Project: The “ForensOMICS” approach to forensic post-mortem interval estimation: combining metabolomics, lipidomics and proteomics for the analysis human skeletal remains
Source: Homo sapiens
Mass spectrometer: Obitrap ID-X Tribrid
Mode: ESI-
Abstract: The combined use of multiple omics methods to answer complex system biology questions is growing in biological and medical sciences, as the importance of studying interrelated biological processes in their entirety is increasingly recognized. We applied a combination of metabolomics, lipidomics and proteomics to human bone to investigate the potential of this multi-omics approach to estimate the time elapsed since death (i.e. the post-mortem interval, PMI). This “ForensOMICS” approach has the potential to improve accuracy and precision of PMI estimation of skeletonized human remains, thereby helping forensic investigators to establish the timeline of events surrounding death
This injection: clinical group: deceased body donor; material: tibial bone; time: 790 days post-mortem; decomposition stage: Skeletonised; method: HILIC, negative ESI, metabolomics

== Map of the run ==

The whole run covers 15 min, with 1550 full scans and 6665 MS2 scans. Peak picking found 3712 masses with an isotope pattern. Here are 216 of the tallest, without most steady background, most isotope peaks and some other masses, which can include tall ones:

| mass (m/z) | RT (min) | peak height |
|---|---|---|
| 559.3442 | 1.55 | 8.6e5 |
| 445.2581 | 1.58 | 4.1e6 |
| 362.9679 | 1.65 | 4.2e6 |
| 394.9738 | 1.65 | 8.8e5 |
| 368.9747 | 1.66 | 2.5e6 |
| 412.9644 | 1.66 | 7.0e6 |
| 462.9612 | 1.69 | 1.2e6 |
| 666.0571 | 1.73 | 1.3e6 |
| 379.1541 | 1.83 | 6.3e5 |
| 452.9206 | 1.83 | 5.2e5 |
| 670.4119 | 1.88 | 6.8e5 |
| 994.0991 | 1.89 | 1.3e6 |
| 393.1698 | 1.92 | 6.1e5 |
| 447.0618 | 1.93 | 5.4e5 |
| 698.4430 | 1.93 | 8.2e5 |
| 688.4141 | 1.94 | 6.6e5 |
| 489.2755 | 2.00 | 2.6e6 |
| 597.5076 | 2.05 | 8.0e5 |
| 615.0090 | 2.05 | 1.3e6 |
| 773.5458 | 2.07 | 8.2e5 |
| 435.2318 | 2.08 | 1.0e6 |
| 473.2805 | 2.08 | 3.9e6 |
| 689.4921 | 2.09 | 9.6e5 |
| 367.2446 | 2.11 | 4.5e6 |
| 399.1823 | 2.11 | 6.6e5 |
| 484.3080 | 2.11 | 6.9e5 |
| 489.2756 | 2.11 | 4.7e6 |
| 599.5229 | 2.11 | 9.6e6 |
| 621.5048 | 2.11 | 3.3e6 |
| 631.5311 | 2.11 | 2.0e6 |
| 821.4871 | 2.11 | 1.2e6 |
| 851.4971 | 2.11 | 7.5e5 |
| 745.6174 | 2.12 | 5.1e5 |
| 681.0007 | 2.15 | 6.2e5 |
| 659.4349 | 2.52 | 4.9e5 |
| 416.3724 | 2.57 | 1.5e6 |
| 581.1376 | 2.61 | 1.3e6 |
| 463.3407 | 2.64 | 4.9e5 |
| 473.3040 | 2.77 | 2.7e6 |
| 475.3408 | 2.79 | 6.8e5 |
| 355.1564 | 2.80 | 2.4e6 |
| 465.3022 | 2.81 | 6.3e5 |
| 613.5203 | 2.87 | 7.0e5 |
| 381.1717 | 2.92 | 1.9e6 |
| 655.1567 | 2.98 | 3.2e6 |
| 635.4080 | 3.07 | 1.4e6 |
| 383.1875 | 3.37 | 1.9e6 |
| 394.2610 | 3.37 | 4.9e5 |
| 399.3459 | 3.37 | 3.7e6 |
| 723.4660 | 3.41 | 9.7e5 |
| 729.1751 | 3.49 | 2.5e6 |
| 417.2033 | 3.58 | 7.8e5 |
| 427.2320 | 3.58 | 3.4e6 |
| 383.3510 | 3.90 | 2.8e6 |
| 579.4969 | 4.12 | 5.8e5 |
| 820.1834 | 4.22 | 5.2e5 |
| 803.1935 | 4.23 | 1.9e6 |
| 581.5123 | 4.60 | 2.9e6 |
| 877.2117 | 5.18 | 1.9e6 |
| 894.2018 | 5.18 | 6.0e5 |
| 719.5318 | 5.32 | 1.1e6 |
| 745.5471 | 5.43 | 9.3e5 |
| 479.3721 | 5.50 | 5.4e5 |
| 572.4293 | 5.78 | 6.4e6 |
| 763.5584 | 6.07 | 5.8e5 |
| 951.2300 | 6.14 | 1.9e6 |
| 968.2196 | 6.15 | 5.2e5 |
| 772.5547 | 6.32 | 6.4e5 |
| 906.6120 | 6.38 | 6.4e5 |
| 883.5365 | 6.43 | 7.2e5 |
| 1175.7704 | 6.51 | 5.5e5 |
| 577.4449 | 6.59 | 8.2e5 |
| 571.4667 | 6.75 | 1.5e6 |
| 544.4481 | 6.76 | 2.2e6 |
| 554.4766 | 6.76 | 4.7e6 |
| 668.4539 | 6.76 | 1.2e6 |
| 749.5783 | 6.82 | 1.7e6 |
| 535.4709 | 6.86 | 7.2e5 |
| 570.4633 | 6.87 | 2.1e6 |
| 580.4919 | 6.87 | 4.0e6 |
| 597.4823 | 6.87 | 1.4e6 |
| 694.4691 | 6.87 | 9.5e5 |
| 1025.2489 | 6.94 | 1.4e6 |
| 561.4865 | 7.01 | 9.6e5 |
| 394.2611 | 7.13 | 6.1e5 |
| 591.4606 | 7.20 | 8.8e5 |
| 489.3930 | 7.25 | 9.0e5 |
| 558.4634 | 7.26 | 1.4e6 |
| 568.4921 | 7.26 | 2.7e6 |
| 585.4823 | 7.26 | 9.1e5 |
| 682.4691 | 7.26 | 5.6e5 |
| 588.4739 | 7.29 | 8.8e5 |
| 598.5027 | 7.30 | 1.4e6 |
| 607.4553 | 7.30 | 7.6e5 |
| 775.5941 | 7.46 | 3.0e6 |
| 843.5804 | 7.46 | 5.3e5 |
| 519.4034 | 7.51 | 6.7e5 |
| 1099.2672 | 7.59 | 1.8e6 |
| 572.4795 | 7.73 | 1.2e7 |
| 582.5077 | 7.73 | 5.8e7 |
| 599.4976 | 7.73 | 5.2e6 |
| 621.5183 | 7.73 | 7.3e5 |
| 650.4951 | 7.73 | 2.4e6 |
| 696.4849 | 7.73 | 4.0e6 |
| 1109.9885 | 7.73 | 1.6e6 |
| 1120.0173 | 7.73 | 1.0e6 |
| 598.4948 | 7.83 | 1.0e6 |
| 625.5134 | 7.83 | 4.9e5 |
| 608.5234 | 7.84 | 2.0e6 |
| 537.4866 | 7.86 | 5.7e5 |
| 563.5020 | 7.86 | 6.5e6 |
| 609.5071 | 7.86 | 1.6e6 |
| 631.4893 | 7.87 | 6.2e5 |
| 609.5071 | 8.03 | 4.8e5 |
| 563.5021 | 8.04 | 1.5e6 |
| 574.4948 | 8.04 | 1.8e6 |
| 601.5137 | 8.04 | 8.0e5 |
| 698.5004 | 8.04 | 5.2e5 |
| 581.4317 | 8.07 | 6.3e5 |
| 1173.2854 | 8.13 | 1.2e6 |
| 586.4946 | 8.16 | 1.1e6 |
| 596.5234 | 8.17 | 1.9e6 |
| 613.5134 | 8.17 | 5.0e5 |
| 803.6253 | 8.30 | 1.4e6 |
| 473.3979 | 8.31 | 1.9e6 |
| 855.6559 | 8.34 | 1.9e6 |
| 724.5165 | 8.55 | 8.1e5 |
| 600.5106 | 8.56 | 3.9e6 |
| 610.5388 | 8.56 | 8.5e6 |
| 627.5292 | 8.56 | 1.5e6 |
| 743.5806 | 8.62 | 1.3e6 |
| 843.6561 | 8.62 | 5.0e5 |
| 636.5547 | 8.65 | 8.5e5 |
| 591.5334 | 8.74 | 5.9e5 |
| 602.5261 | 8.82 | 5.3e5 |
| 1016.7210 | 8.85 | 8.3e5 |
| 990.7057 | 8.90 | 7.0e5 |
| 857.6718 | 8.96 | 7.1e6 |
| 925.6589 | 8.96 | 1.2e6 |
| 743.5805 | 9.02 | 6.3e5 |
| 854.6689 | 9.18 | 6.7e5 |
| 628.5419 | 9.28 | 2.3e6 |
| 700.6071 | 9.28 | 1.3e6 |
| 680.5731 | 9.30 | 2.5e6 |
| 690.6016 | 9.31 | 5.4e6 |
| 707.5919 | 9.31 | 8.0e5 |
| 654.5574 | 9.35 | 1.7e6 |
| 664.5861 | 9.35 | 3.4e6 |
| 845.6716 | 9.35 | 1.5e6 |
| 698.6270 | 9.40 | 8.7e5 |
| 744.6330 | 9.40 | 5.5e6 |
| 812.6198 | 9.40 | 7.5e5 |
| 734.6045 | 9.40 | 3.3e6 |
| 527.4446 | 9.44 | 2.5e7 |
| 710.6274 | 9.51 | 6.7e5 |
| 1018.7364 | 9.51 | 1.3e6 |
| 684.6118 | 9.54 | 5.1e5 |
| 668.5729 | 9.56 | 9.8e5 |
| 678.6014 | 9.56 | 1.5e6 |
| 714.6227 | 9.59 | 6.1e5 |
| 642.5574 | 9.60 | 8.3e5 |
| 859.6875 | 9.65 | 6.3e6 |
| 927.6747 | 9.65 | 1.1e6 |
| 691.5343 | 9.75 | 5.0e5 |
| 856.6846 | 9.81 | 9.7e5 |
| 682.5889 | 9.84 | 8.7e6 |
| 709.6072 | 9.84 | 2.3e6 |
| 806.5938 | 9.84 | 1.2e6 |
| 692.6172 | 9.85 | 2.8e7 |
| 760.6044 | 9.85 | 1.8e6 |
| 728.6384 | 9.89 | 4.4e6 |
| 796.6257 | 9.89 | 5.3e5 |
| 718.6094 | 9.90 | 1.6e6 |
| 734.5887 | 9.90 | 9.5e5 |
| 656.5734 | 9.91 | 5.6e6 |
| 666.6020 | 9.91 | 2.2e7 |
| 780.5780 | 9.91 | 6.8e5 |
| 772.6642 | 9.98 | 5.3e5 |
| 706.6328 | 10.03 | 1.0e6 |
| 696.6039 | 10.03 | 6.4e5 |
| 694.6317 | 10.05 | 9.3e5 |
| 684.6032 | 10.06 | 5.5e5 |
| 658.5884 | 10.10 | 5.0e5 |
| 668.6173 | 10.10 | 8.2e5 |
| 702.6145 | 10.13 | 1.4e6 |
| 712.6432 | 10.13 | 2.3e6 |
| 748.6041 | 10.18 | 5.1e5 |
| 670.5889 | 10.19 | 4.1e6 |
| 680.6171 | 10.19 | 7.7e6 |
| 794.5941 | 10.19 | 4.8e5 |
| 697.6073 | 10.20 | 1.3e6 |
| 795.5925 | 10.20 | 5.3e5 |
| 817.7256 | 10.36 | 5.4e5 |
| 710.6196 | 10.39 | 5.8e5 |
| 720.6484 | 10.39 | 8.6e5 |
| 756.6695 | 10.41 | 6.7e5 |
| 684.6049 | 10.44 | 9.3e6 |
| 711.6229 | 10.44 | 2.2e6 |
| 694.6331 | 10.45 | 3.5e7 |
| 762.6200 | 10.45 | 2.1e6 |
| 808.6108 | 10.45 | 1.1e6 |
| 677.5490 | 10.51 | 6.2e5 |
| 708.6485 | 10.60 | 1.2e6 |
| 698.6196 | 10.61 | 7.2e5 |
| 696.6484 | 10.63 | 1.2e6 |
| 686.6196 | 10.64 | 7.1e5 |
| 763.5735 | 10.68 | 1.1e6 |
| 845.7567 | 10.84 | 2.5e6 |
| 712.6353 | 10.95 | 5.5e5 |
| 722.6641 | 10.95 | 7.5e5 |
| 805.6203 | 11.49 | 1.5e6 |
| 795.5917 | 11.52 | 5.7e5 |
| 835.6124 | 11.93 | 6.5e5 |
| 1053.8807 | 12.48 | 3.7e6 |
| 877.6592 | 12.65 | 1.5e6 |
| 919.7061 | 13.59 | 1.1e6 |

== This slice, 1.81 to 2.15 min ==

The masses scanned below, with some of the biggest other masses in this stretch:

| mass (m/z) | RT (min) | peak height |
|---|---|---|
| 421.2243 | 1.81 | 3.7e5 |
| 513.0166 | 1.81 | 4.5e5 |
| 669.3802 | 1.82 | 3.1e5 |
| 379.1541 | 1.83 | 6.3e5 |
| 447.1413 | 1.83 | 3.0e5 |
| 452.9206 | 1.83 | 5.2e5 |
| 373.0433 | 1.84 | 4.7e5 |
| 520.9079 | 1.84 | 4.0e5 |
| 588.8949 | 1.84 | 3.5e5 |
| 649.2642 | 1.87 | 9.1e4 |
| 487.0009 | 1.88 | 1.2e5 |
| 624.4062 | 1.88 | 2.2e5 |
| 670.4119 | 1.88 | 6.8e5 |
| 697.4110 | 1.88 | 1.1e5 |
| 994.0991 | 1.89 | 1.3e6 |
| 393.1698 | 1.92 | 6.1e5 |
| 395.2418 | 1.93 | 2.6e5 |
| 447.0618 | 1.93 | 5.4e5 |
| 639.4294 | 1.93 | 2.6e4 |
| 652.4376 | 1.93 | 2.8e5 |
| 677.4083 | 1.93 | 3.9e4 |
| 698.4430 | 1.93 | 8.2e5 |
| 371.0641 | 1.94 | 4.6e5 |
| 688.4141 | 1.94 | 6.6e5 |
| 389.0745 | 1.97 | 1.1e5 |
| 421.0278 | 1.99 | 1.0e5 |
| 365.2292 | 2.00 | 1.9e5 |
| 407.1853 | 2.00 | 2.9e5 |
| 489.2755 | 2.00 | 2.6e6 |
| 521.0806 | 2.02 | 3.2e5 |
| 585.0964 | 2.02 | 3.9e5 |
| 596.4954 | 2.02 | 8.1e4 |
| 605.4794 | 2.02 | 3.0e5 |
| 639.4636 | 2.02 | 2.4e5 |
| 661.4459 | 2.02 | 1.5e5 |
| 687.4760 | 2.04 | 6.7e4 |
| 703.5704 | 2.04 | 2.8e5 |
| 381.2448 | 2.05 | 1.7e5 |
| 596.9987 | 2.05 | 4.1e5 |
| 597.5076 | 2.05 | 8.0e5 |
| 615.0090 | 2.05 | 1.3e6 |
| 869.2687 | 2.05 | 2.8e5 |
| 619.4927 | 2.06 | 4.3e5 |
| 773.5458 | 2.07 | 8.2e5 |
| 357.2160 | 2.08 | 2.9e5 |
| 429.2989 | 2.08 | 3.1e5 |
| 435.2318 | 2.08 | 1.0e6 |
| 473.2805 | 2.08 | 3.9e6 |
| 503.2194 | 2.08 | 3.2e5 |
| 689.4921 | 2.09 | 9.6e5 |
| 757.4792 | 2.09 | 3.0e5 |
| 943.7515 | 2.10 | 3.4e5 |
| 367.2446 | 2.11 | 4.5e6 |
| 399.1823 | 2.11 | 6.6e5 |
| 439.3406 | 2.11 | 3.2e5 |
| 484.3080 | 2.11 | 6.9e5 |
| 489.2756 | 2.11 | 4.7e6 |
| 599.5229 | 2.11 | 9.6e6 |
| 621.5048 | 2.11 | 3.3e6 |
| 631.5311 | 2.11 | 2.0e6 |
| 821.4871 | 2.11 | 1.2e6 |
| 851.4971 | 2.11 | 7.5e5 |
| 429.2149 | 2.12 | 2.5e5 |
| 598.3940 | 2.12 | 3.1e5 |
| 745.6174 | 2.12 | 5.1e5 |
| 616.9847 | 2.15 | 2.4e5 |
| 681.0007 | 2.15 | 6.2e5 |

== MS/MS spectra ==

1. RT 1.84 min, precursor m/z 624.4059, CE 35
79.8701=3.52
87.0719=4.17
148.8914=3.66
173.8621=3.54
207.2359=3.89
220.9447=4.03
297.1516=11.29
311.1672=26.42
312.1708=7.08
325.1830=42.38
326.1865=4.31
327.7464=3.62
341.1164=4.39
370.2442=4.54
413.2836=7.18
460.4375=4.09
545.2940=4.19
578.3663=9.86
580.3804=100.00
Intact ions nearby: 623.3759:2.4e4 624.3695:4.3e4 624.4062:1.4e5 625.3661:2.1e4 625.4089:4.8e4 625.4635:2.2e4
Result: Likely formula C30H55N7O7 ([M-H]-, ion C30H54N7O7-). Class: Carboxylic acids and derivatives. Another ion of the same compound would help confirm this.
Peak assignments:
297.1516 C8H21N6O6-
311.1672 C9H23N6O6-
325.1830 C10H25N6O6-
370.2442 C17H32N5O4-
460.4375 C28H54N5-
578.3663 C28H48N7O6-
580.3804 C28H50N7O6-

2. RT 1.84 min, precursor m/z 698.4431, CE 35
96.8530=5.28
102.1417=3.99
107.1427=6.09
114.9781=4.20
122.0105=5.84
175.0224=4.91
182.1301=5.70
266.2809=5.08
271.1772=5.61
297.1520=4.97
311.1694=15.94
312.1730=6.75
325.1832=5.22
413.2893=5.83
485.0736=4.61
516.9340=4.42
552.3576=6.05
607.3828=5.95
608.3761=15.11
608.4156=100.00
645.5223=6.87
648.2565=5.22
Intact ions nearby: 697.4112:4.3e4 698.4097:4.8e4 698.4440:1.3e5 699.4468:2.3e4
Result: Ion formula C33H60N7O9-; adduct and structure open. Class: Carboxylic acids and derivatives. This scan alone may not settle the call.
Peak assignments:
182.1301 C9H16N3O-
271.1772 C12H23N4O3-
607.3828 C30H51N6O7-
608.3761 C29H50N7O7-

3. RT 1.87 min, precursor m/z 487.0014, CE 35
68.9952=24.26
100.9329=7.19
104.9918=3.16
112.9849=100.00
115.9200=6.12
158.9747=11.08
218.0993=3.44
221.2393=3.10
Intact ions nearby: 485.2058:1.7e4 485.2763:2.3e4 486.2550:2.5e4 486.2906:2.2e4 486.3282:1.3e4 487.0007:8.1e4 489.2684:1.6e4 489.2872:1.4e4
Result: Likely inorganic or metal-containing ion.

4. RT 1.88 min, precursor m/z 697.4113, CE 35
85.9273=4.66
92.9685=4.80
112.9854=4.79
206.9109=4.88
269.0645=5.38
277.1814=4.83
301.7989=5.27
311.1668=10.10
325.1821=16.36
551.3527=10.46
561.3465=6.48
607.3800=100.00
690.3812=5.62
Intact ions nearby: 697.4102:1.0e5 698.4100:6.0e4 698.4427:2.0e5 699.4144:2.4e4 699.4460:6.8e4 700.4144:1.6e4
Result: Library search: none. Ranked ion formulas (unconfirmed): C44H57O7-, score 0.50. Precursor loses C6H10O4 to 551.3527.

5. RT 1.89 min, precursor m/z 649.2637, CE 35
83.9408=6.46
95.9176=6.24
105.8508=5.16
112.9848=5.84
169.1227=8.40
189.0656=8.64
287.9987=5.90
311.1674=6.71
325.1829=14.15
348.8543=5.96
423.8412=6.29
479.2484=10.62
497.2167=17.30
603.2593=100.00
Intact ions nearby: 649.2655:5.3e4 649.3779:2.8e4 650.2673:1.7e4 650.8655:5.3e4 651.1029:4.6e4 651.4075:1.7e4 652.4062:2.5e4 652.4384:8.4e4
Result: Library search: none. Ranked ion formulas (unconfirmed): C31H41N2O13-, score 0.17. Precursor loses CH2O2 to 603.2593.

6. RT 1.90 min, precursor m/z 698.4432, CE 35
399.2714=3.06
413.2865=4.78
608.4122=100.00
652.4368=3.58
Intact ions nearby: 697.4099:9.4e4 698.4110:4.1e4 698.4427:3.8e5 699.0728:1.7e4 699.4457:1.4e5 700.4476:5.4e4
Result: Ion formula C33H60N7O9-; adduct and structure open. Class: Carboxylic acids and derivatives.
Peak assignments:
608.4122 C30H54N7O6-

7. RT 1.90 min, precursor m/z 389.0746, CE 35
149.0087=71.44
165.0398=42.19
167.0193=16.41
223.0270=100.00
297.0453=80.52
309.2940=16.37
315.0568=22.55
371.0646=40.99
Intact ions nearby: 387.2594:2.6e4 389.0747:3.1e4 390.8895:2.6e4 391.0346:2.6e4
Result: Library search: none. Ranked ion formulas (unconfirmed): C14H18N2O9P-, score 0.60; C16H13N4O8-, score 0.25. Top candidate: [M-H]- of C14H19N2O9P. Assuming C14H18N2O9P-: assigned product ions: 371.0646 C14H16N2O8P-, 297.0453 C8H14N2O8P-, 223.0270 C9H8N2O3P-, 165.0398 C5H9O6-, 149.0087 C4H5O6-. Precursor loses H2O to 371.0646.

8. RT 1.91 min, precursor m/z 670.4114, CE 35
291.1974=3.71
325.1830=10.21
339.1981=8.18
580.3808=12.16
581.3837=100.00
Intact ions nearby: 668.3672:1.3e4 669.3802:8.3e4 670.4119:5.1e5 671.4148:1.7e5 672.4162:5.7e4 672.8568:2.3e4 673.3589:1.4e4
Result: Comes out with scan 1, and together they fit one molecule, C30H55N7O7, as [M-H]- there and [M+HCOO]- here. So this ion is probably C31H56N7O9-.
Peak assignments:
580.3808 C28H50N7O6-
581.3837 C25H53N6O9-

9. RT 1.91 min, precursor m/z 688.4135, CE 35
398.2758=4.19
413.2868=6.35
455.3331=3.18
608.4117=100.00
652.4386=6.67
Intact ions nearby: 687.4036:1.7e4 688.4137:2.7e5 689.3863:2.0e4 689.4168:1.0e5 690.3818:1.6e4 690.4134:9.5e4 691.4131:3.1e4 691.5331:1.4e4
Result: Elutes with scan 2, and together they fit one molecule, C32H59N7O7, as [M+HCOO]- there and [M+Cl]- here. So this ion is probably C32H59ClN7O7-.
Peak assignments:
652.4386 C32H58N7O7-

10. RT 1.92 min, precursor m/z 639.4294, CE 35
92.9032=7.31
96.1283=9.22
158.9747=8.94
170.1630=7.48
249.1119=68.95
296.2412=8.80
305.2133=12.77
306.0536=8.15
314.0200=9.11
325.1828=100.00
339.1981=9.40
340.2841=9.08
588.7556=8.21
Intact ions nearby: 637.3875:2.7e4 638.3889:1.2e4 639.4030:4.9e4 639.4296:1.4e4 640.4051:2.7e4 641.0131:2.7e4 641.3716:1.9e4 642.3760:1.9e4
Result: Best ion formula, uncertain: C36H61O9-. What was isolated is the M+2 isotope of that ion. The spectrum may be mixed.

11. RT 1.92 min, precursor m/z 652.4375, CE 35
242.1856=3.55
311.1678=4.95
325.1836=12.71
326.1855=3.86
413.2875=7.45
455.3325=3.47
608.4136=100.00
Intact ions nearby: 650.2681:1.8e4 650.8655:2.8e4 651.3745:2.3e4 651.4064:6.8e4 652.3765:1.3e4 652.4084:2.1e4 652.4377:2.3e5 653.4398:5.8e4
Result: Elutes with scan 9, and the two masses fit one molecule, C32H59N7O7, as [M+Cl]- there and [M-H]- here. That would make the ion C32H58N7O7-.
Peak assignments:
311.1678 C9H23N6O6-
325.1836 C10H25N6O6-
608.4136 C30H54N7O6-

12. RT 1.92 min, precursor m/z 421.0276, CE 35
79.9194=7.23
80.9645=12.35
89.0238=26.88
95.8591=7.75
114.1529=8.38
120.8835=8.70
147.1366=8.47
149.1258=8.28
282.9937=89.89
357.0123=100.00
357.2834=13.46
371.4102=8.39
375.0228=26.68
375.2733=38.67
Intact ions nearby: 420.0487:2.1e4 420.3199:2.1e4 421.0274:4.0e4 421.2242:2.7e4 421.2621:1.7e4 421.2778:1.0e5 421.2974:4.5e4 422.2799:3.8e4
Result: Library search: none. No confident formula. Precursor loses CH2O2 + H2O to 357.0123. The spectrum may be mixed.

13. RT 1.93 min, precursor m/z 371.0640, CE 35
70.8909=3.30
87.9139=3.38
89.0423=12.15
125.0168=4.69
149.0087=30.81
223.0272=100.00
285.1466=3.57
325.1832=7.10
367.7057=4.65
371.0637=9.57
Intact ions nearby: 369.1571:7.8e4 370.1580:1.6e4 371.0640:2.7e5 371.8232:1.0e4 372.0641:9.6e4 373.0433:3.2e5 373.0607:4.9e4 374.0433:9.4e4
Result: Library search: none. Ranked ion formulas (unconfirmed): C17H15N4O2S2-, score 0.19.

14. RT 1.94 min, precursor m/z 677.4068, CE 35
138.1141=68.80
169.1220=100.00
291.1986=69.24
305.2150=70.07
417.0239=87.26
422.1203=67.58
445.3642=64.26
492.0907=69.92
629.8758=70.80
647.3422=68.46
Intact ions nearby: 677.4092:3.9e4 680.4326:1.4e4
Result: Ion formula C34H61O13-; adduct and structure open. This scan alone may not settle the call. Much of the strong signal is not assigned to this ion.

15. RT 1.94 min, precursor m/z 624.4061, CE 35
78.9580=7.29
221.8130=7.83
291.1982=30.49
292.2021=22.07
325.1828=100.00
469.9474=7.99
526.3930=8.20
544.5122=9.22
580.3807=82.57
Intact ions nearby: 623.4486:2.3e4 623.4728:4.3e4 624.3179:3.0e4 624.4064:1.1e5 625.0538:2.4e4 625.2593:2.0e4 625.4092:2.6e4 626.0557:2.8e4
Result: Likely formula C30H55N7O7 ([M-H]-, ion C30H54N7O7-). Class: Carboxylic acids and derivatives. Another ion of the same compound would help confirm this.
Peak assignments:
292.2021 C16H26N3O2-
580.3807 C28H50N7O6-

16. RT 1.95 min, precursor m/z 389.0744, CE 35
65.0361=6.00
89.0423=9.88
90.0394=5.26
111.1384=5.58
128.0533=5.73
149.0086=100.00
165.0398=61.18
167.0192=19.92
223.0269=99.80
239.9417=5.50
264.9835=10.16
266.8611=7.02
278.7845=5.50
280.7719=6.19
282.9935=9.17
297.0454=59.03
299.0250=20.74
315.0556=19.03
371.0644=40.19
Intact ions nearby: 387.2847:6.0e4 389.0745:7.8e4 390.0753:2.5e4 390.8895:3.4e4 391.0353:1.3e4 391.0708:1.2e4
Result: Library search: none. Ranked ion formulas (unconfirmed): C14H18N2O9P-, score 0.74; C17H17N4O3S2-, score 0.25. Top candidate: [M-H]- of C14H19N2O9P. Assuming C14H18N2O9P-: fragments: 371.0644 C14H16N2O8P-, 299.0250 C7H12N2O9P-, 297.0454 C8H14N2O8P-, 282.9935 C6H8N2O9P-, 264.9835 C6H6N2O8P-, 223.0269 C9H8N2O3P-, 165.0398 C5H9O6-, 149.0086 C4H5O6-. Precursor loses H2O to 371.0644.

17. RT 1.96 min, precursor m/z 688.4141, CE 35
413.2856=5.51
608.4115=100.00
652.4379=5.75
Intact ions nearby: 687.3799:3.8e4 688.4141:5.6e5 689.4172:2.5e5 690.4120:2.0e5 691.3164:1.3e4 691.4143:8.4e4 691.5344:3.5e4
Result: Comes out with scan 2, and the two masses fit one molecule, C32H59N7O7, as [M+HCOO]- there and [M+Cl]- here. The ion is then C32H59ClN7O7-.
Peak assignments:
652.4379 C32H58N7O7-

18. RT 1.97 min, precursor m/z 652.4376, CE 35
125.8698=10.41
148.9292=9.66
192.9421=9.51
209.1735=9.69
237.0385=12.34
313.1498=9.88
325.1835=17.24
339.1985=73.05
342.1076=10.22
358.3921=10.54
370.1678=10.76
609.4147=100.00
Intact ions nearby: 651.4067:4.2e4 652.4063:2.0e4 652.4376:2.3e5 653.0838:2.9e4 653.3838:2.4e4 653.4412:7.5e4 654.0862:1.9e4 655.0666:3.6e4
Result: Elutes with scan 9, and together they fit one molecule, C32H59N7O7, as [M+Cl]- there and [M-H]- here. The ion is then C32H58N7O7-.
Peak assignments:
209.1735 C6H21N6O2-
313.1498 C13H21N4O5-
325.1835 C10H25N6O6-
358.3921 C20H48N5-

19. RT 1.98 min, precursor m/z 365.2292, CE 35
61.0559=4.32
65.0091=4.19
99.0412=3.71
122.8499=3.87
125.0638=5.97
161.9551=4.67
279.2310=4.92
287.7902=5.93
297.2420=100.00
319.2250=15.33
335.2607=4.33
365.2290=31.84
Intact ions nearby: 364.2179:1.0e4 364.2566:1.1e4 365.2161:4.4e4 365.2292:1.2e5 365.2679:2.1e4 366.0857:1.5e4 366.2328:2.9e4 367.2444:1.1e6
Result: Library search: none. Ranked ion formulas (unconfirmed): C21H33O5-, score 0.23. Precursor loses CH2O2 to 319.2250.

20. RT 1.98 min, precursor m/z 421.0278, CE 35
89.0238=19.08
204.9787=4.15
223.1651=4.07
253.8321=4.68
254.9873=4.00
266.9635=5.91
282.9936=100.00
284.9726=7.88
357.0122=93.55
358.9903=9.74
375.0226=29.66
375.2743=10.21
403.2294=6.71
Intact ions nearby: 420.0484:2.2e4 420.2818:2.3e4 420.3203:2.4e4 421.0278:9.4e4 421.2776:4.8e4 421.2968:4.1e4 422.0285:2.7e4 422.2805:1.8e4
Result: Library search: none. Ranked ion formulas (unconfirmed): C14H14ClN2O11-, score 0.10. Precursor loses CH2O2 + H2O to 357.0122. The spectrum may be mixed.

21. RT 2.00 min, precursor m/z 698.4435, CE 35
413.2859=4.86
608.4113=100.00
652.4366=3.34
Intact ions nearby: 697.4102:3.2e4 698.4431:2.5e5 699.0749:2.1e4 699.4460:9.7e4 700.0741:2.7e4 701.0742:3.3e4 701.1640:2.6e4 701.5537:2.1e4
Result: Elutes with scan 9, and the two masses fit one molecule, C32H59N7O7, as [M+Cl]- there and [M+HCOO]- here. That would make the ion C33H60N7O9-.
Peak assignments:
608.4113 C30H54N7O6-

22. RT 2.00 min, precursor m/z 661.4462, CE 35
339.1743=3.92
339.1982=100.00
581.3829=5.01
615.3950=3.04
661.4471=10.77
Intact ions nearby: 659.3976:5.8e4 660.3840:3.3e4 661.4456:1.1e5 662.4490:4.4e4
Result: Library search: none. No confident formula.

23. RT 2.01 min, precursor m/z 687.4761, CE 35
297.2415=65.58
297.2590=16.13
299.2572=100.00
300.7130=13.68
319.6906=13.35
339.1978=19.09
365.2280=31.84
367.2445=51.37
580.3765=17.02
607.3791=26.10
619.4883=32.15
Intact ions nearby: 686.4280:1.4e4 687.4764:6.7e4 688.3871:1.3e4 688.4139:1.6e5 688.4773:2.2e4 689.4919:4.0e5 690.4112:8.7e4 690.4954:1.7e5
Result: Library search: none. Ranked ion formulas (unconfirmed): C41H68O6P-, score 0.52. Assuming C41H68O6P-: fragment formulas: 365.2280 C28H29-, 339.1978 C22H27O3-, 299.2572 C18H35O3-, 297.2590 C22H33-, 297.2415 C18H33O3-.

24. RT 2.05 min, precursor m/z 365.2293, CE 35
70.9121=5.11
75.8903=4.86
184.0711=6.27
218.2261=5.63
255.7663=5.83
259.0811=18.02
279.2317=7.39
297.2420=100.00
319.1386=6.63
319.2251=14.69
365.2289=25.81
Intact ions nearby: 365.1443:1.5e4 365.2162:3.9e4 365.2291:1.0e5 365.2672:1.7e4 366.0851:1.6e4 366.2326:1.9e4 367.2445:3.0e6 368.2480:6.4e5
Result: Likely metal adduct ion.

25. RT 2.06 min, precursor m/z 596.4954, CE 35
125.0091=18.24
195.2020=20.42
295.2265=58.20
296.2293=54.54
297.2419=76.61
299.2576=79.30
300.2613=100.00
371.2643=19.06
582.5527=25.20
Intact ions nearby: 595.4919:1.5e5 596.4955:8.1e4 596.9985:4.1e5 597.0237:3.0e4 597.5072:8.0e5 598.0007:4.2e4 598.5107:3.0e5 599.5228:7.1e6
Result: Best ion formula, uncertain: C36H67O6-. What was isolated is the M+1 isotope of that ion. The spectrum may be mixed.

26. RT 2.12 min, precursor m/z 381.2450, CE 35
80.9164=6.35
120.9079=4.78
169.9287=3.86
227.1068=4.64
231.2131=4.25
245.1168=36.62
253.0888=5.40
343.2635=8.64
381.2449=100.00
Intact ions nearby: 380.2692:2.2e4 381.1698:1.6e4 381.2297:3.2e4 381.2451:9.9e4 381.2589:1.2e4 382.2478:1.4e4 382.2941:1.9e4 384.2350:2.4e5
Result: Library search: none. Ranked ion formulas (unconfirmed): C25H33O3-, score 0.22.

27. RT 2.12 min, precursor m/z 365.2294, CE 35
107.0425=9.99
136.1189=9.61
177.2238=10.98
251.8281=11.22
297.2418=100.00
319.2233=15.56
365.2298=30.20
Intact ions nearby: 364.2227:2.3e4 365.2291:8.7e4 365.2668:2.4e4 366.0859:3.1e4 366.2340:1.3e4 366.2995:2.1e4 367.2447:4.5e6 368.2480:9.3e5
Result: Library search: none. No confident formula. Precursor loses CH2O2 to 319.2233.

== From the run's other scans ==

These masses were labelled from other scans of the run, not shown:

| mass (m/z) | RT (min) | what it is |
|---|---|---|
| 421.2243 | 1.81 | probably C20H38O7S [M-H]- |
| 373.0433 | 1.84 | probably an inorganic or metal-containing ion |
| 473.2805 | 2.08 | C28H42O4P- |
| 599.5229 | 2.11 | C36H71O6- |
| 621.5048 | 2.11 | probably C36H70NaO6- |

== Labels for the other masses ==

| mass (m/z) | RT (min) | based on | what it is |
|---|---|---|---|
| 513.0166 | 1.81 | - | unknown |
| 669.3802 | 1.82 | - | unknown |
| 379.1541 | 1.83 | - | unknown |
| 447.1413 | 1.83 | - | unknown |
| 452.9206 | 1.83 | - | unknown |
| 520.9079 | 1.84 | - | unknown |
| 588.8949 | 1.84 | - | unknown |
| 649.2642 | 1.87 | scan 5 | unknown |
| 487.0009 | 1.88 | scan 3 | probably an inorganic or metal-containing ion |
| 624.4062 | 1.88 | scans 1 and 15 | probably C30H55N7O7 [M-H]- |
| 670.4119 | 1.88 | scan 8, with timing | probably [M+HCOO]- of the molecule that gives 624.4062 (C30H55N7O7) |
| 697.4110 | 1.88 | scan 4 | unknown |
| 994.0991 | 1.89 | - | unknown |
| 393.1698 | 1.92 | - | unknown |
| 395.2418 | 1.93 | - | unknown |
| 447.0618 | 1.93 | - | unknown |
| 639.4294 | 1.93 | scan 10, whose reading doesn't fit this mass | unknown |
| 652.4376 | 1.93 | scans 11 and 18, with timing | probably [M-H]- of the molecule that gives 688.4141 (C32H59N7O7) |
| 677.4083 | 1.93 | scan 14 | probably C34H61O13- (the spectrum may be mixed) |
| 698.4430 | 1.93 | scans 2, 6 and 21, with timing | probably [M+HCOO]- of the molecule that gives 688.4141 (C32H59N7O7) |
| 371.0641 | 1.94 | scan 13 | unknown |
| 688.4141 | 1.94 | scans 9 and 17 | probably C32H59N7O7 [M+Cl]- |
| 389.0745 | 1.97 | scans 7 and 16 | unknown |
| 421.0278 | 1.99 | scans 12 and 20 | unknown |
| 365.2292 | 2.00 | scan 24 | probably a metal adduct ion |
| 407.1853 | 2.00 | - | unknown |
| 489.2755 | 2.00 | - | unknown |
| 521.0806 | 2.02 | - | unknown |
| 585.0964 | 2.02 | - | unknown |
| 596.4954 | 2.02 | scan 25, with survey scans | probably an isotope peak of 595.4920 |
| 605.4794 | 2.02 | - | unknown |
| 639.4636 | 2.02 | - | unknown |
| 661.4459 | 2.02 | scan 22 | unknown |
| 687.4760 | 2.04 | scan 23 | unknown |
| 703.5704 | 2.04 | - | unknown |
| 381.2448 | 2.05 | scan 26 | unknown |
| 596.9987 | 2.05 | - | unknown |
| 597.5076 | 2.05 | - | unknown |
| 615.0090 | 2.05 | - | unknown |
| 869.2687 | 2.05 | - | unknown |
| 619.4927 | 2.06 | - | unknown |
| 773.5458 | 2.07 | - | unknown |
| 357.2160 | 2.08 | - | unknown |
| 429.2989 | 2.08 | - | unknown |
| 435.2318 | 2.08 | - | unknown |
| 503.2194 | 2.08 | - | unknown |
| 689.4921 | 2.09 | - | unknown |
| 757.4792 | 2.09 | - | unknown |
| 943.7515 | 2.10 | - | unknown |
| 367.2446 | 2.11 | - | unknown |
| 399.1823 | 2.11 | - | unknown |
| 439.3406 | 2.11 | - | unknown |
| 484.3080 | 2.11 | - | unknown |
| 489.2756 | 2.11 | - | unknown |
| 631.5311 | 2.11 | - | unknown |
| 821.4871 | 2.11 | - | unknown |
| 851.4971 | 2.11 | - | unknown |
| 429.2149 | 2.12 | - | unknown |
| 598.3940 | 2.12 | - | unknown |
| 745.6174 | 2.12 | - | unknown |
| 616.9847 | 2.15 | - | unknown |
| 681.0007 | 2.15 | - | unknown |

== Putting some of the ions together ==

- At 1.88 min, 2 masses probably come from one molecule, C30H55N7O7: 624.4062 [M-H]- and 670.4119 [M+HCOO]-.
- At 1.94 min, 3 masses probably come from one molecule, C32H59N7O7: 688.4141 [M+Cl]-, 652.4376 [M-H]- and 698.4430 [M+HCOO]-.